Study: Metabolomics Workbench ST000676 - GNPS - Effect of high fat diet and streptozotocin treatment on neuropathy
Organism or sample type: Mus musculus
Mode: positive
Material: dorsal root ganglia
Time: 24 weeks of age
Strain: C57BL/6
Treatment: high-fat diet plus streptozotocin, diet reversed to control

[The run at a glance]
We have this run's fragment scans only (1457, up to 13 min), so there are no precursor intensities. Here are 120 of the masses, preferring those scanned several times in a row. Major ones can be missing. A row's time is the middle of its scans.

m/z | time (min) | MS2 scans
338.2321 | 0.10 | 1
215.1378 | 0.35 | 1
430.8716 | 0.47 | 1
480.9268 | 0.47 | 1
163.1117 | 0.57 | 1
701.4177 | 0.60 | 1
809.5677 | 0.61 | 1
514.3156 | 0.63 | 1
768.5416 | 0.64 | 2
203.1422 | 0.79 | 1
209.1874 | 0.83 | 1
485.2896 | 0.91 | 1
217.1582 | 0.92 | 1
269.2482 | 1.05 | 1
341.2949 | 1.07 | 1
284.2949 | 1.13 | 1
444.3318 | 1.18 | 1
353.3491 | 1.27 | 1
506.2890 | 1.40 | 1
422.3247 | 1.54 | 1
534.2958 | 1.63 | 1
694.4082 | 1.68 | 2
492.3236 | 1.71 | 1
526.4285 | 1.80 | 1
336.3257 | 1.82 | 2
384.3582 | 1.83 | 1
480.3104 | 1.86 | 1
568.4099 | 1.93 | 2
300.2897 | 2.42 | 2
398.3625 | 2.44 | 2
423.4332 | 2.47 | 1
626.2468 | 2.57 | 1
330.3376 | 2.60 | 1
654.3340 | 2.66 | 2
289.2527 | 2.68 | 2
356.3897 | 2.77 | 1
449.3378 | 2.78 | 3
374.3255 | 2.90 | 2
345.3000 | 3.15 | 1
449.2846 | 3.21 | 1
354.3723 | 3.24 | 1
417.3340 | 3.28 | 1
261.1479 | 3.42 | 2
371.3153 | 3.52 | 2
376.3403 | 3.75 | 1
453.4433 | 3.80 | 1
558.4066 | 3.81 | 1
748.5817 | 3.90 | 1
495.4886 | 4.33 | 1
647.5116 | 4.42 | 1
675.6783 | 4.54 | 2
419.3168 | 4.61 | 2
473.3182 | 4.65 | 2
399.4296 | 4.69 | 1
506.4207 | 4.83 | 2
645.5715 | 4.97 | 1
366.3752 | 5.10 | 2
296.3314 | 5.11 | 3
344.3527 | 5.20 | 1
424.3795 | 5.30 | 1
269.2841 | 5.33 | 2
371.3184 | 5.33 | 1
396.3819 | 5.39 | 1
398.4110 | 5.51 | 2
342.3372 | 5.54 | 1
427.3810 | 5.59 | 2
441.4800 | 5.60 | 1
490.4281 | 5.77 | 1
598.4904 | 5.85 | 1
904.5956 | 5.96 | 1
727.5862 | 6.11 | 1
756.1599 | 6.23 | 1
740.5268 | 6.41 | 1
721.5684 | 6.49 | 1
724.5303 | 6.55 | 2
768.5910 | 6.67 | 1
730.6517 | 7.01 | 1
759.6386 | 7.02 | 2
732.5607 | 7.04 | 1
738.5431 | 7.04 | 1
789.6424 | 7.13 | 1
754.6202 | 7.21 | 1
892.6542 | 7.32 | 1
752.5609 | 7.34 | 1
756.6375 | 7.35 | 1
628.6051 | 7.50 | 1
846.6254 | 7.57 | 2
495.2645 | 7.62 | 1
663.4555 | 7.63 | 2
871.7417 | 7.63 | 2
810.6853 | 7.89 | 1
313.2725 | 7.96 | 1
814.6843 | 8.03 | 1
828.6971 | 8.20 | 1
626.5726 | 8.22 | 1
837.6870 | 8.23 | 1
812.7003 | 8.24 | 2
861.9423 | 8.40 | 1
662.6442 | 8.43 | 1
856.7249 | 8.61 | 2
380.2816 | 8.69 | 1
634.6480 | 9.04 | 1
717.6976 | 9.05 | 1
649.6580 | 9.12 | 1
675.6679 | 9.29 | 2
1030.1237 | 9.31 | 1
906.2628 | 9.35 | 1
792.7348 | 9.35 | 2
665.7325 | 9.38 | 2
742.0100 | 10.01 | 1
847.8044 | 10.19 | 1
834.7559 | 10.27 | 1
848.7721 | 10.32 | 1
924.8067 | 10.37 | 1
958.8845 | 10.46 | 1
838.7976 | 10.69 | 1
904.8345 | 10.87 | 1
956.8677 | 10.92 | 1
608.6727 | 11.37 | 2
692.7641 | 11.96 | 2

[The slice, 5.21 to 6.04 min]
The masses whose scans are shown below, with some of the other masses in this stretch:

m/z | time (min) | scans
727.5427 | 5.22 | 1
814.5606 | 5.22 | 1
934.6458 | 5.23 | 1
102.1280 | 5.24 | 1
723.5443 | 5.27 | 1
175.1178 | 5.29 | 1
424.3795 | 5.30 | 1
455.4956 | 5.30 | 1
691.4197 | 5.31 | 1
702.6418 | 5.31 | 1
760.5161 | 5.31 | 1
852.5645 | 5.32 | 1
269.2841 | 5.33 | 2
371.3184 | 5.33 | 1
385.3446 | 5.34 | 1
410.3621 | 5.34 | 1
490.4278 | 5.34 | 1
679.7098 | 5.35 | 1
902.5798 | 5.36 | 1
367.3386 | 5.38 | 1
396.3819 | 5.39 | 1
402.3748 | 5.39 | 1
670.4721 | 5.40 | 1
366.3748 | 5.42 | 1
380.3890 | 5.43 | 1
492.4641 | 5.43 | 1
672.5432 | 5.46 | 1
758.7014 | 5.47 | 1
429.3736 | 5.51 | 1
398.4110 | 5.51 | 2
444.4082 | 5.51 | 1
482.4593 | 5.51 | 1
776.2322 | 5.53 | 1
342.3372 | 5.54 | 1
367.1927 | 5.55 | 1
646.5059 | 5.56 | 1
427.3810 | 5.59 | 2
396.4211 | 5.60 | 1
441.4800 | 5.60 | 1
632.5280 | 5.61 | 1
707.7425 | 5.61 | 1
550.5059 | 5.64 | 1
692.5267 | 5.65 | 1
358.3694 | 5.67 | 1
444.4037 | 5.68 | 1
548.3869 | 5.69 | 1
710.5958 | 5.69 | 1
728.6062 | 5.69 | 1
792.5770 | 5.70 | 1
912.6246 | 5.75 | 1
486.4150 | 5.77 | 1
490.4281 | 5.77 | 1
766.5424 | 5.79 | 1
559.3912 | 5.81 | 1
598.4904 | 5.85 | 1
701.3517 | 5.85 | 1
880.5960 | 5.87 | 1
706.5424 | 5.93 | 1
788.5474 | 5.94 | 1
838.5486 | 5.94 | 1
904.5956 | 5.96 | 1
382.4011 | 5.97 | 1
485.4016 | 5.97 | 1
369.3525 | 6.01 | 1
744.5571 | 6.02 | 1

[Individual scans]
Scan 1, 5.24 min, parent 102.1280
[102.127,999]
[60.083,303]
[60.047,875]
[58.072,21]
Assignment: Tentative composition C6H16N+.

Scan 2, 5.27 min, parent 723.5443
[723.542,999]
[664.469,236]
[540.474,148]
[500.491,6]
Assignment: Mass differences fit C3H9N to 664.469. Likely formula C39H77N2O6P ([M+Na]+, ion C39H77N2NaO6P+). (p = 0.82) Likely class: Sphingolipids.

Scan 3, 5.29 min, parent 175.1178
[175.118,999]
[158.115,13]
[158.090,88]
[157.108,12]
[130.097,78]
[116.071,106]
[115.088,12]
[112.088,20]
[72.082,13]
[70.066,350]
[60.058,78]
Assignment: Mass differences fit NH3 to 158.090. Small ions: 116.071 C5H10NO2+. Formula: undetermined. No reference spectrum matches.

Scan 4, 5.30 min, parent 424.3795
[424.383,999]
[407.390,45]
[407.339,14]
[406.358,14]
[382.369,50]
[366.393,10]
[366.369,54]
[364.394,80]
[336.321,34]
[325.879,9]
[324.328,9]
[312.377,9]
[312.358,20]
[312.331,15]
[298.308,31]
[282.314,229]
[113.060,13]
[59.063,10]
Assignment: Small ions: 113.060 C6H9O2+. Formula candidates: C26H50NO3+, score 0.47. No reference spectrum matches.

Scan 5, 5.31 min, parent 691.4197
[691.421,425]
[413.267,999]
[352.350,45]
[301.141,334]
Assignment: Tentative composition C40H60NaO8+. (p = 0.65)

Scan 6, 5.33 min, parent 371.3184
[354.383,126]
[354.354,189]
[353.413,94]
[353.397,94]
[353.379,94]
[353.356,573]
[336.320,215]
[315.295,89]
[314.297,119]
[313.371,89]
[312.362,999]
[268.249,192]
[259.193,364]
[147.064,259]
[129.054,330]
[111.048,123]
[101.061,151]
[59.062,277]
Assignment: Composition C22H43O4+; not identified further. This scan alone may not settle the call.

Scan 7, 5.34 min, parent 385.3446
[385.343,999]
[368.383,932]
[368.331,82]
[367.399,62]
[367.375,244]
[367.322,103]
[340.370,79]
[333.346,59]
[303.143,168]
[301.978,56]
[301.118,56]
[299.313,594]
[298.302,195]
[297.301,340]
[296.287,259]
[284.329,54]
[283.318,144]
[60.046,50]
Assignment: Tentative composition C27H45O+. This scan alone may not settle the call.

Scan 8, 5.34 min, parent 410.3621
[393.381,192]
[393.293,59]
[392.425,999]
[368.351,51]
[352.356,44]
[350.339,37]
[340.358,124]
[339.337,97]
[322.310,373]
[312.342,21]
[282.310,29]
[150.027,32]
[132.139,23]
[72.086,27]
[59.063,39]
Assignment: Tentative composition C25H48NO3+.

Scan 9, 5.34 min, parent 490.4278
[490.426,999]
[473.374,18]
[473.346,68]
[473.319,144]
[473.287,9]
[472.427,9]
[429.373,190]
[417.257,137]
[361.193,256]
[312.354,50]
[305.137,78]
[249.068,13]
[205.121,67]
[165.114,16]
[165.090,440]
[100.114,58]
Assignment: Composition C31H56NO3+; not identified further. This scan alone may not settle the call.

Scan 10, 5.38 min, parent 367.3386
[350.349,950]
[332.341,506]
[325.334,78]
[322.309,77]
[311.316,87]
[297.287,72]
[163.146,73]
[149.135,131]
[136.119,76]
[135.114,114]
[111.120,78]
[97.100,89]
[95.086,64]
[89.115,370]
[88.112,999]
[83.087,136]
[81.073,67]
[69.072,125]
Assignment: Small ions: 95.086 C7H11+, 88.112 C5H14N+. Formula: undetermined. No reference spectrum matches.

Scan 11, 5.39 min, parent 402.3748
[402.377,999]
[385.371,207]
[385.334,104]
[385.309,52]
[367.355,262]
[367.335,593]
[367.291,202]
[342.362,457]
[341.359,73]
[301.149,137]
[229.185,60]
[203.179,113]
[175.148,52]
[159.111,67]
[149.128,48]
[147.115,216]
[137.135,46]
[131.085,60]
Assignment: Mass differences fit H2O + NH3 to 367.335. Small ions: 131.085 C10H11+. Formula: undetermined. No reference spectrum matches.

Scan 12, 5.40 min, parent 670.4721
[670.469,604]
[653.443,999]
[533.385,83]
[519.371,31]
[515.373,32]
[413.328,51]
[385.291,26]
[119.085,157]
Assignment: Mass differences fit NH3 to 653.443. Fragment formulas: 653.443 C40H61O7+, 119.085 C9H11+. Likely formula C40H60O7 ([M+NH4]+, ion C40H64NO7+). (p = 0.79)

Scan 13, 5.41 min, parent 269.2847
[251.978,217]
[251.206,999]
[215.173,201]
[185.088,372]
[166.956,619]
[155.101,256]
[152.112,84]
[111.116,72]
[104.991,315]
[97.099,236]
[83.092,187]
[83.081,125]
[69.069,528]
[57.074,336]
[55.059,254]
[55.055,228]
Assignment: Likely formula C18H36O ([M+H]+, ion C18H37O+).

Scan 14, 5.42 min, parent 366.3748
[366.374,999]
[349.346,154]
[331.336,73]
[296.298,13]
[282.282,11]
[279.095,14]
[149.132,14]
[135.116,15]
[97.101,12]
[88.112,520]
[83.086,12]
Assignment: Mass differences fit NH3 to 349.346, H2O + NH3 to 331.336. Fragment formulas: 349.346 C24H45O+, 331.336 C24H43+, 88.112 C5H14N+. [M+H]+ of C24H47NO; a weak lead is N-pentylnonadec-9-enamide, CCCCCCCCCC=CCCCCCCCC(=O)NCCCCC or something close to it. (p = 0.51).
Chance of each structure for C24H47NO [M+H]+: N-pentylnonadec-9-enamide, CCCCCCCCCC=CCCCCCCCC(=O)NCCCCC, p=0.15; something else, p=0.85

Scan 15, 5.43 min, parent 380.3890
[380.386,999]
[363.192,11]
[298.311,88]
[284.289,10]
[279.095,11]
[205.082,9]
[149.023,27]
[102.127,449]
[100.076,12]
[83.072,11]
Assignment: Formula candidates: C25H50NO+, score 0.72. The first would be C25H49NO as [M+H]+. If C25H50NO+: assigned ions: 298.311 C19H40NO+, 102.127 C6H16N+. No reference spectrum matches.

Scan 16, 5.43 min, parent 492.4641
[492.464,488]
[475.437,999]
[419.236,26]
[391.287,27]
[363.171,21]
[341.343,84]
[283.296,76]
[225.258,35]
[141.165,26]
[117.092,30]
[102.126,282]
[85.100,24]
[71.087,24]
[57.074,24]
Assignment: Mass differences fit NH3 to 475.437. Formula: undetermined. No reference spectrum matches.

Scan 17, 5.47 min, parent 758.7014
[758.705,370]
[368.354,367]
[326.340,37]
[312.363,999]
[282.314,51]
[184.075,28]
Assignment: Formula candidates: C49H92NO4+, score 0.37. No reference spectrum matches.

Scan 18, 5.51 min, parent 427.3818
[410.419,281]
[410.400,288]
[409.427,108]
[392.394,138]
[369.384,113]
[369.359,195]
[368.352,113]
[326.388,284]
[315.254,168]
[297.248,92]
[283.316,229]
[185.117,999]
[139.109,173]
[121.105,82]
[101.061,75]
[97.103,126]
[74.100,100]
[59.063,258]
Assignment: Composition C26H51O4+; not identified further. This scan alone may not settle the call.

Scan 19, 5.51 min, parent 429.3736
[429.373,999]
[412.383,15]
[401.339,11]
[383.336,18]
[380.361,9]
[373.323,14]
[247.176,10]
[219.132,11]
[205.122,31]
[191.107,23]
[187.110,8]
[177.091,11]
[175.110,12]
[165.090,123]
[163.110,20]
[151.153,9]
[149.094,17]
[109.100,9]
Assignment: Composition C29H49O2+; not identified further. (p = 0.97). Likely class: Prenol lipids. This scan alone may not settle the call.
Chance of each structure for C29H48O2 [M+H]+: Cc1c(C)c2c(c(C)c1O)C=CC(C)(CCCC(C)CCCC(C)CCCC(C)C)O2, p=0.24; C=C(C)C(CCC(C)CCCC(C)C)CCC1(C)CCc2c(C)c(O)c(C)c(C)c2O1, p=0.04; something else, p=0.72

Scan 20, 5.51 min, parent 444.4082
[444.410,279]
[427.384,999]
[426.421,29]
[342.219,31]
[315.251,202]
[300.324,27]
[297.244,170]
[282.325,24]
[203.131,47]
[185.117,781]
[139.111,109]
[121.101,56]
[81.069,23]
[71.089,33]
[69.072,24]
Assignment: Tentative composition C26H54NO4+. This ion alone may not settle the call.

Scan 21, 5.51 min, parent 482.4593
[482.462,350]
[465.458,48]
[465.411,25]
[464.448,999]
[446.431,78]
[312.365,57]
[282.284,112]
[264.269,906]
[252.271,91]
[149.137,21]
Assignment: Mass differences fit H2O to 464.448. A weak lead: Cer 30:1;O2, C30H59NO3, [M+H]+. This scan alone may not settle the call. (p = 0.52)

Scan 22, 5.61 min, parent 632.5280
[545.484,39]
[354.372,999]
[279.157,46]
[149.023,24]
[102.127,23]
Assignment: Formula candidates: C39H70NO5+, score 0.72. If C39H70NO5+: fragment formulas: 354.372 C23H48NO+, 279.157 C16H23O4+. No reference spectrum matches.

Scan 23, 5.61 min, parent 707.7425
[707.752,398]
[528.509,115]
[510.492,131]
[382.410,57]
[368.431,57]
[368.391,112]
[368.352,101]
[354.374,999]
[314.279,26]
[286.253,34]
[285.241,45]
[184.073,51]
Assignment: The ion at 354.374 would be the monomer if this is a proton-bound dimer. Formula candidates: C46H95N2O2+, score 0.31. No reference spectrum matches.

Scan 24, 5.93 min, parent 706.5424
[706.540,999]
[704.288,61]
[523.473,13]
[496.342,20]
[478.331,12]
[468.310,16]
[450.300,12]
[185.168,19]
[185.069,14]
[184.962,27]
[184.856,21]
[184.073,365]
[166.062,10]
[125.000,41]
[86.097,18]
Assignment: Fragment formulas: 496.342 C24H51NO7P+, 184.073 C5H15NO4P+, 125.000 C2H6O4P+, 86.097 C5H12N+. phosphatidylcholine; PC 30:0; C38H76NO8P; [M+H]+.

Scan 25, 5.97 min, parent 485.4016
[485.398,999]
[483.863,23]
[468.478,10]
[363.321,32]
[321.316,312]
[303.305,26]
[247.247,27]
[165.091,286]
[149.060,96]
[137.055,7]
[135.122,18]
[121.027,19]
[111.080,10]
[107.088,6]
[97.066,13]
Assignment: Tentative composition C32H53O3+. (p = 0.66)

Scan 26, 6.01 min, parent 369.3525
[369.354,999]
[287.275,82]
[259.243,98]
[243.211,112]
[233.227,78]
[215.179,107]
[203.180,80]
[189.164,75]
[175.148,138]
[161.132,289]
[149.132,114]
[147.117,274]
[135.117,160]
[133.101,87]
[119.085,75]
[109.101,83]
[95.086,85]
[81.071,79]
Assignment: Fragments: 175.148 C13H19+, 161.132 C12H17+, 147.117 C11H15+, 135.117 C10H15+. Composition C27H45+; not identified further. (p = 1.00) Likely class: Steroids and steroid derivatives.

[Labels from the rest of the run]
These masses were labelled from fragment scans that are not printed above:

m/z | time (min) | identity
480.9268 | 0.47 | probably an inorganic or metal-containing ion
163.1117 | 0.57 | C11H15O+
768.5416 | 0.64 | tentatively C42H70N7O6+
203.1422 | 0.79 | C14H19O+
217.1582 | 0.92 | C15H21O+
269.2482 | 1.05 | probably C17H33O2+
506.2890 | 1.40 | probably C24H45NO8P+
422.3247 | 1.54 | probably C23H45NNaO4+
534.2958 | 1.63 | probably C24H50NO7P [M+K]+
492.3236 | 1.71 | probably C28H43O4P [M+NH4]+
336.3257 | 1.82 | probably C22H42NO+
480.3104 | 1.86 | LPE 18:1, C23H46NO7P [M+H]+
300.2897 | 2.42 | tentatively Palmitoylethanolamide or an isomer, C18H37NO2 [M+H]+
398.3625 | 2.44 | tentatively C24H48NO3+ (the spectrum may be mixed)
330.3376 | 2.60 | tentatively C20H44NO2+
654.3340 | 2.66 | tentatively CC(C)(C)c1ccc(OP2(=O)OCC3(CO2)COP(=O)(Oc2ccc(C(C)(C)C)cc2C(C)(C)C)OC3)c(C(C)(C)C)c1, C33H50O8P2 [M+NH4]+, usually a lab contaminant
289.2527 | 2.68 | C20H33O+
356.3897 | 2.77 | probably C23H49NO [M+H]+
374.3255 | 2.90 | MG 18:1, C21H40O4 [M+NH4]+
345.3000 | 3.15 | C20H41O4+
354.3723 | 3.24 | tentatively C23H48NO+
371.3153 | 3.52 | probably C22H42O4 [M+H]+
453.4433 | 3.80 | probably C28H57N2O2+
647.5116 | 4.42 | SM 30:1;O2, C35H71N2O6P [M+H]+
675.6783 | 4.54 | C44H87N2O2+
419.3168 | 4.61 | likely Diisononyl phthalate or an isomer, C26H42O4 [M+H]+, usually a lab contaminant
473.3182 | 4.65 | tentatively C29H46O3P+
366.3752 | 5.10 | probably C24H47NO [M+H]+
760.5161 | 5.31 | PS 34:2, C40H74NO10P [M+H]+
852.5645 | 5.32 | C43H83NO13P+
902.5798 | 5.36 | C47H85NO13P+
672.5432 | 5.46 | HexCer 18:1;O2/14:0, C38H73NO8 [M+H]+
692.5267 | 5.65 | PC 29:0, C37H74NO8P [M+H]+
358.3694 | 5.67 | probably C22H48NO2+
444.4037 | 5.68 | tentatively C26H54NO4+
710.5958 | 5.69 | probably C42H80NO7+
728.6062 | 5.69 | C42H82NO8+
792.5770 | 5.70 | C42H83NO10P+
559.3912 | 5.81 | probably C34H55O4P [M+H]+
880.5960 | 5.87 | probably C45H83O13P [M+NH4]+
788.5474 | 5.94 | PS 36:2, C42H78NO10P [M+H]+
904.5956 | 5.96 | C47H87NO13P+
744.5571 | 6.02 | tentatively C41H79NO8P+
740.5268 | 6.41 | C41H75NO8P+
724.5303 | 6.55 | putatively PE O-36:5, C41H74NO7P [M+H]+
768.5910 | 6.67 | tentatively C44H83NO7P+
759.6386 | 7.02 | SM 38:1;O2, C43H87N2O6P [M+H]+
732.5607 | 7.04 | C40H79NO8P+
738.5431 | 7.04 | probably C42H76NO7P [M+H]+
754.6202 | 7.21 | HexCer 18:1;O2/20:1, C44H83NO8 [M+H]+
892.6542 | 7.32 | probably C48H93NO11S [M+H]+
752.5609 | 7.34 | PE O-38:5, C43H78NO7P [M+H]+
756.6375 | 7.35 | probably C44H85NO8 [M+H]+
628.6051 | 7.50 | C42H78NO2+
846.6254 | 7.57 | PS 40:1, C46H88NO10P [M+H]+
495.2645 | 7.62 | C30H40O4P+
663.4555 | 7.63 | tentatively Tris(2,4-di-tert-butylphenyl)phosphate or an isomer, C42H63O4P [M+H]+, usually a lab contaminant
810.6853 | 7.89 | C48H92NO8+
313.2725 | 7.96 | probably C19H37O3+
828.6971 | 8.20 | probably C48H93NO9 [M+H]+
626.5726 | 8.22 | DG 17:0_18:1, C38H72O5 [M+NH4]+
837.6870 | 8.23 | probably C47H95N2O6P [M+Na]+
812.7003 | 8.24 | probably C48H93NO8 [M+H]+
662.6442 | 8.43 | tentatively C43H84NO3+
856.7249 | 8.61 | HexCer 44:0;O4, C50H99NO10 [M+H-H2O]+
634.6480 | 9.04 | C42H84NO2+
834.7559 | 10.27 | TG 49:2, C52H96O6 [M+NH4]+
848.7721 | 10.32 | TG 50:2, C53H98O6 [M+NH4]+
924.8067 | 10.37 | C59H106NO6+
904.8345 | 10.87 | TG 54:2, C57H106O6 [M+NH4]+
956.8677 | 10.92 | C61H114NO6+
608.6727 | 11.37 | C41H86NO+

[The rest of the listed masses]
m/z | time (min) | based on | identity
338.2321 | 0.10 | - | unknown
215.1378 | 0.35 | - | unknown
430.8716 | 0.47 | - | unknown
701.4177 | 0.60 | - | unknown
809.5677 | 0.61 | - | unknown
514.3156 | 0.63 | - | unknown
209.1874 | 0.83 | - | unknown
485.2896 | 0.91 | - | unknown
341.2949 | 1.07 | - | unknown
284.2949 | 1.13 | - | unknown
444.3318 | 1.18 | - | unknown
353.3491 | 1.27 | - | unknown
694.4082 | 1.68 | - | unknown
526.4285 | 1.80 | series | probably a PEG-type polymer or detergent, in a series 44.026 Da apart in neutral mass
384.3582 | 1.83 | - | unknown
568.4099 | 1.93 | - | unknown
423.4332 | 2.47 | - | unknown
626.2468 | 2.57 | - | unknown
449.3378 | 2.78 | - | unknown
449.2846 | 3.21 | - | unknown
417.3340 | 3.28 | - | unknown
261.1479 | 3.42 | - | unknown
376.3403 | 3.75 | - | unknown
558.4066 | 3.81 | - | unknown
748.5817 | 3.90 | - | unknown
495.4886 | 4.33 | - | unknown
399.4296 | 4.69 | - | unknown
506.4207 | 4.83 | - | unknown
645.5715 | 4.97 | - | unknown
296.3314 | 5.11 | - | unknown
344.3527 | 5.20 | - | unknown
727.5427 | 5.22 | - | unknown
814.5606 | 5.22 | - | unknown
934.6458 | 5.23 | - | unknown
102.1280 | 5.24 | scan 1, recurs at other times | tentatively C6H16N+ (perhaps background, or a peak's tail)
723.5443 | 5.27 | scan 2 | probably C39H77N2O6P [M+Na]+
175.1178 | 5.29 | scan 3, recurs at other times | unknown (perhaps background, or a peak's tail)
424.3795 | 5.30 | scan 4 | unknown
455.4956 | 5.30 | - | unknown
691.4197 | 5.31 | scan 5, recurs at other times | tentatively C40H60NaO8+ (perhaps background, or a peak's tail)
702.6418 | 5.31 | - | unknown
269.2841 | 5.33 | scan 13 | probably C18H36O [M+H]+
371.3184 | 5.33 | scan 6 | probably C22H43O4+
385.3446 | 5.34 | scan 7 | tentatively C27H45O+
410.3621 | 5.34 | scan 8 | tentatively C25H48NO3+
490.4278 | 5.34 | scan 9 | probably C31H56NO3+
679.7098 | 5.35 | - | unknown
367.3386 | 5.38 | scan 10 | unknown
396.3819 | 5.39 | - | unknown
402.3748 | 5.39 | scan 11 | unknown
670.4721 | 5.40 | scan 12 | probably C40H60O7 [M+NH4]+
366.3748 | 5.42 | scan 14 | tentatively N-pentylnonadec-9-enamide or an isomer, C24H47NO [M+H]+
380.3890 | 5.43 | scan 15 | unknown
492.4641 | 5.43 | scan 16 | unknown
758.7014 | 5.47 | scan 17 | unknown
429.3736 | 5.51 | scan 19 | probably C29H49O2+
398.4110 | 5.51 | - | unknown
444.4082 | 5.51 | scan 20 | tentatively C26H54NO4+
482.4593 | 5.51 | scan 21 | tentatively Cer 30:1;O2, C30H59NO3 [M+H]+
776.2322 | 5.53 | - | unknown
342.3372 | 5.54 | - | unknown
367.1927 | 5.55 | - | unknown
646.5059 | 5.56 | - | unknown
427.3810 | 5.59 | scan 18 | probably C26H51O4+
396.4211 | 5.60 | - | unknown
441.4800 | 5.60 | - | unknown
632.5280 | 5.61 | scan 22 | unknown
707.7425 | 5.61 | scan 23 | unknown
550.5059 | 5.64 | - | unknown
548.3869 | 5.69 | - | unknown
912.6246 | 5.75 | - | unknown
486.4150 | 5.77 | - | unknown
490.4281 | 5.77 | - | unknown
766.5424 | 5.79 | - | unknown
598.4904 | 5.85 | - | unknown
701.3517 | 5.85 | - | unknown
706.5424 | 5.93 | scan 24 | PC 30:0, C38H76NO8P [M+H]+
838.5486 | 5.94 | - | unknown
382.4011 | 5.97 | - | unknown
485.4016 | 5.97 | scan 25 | tentatively C32H53O3+
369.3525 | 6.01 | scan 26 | C27H45+
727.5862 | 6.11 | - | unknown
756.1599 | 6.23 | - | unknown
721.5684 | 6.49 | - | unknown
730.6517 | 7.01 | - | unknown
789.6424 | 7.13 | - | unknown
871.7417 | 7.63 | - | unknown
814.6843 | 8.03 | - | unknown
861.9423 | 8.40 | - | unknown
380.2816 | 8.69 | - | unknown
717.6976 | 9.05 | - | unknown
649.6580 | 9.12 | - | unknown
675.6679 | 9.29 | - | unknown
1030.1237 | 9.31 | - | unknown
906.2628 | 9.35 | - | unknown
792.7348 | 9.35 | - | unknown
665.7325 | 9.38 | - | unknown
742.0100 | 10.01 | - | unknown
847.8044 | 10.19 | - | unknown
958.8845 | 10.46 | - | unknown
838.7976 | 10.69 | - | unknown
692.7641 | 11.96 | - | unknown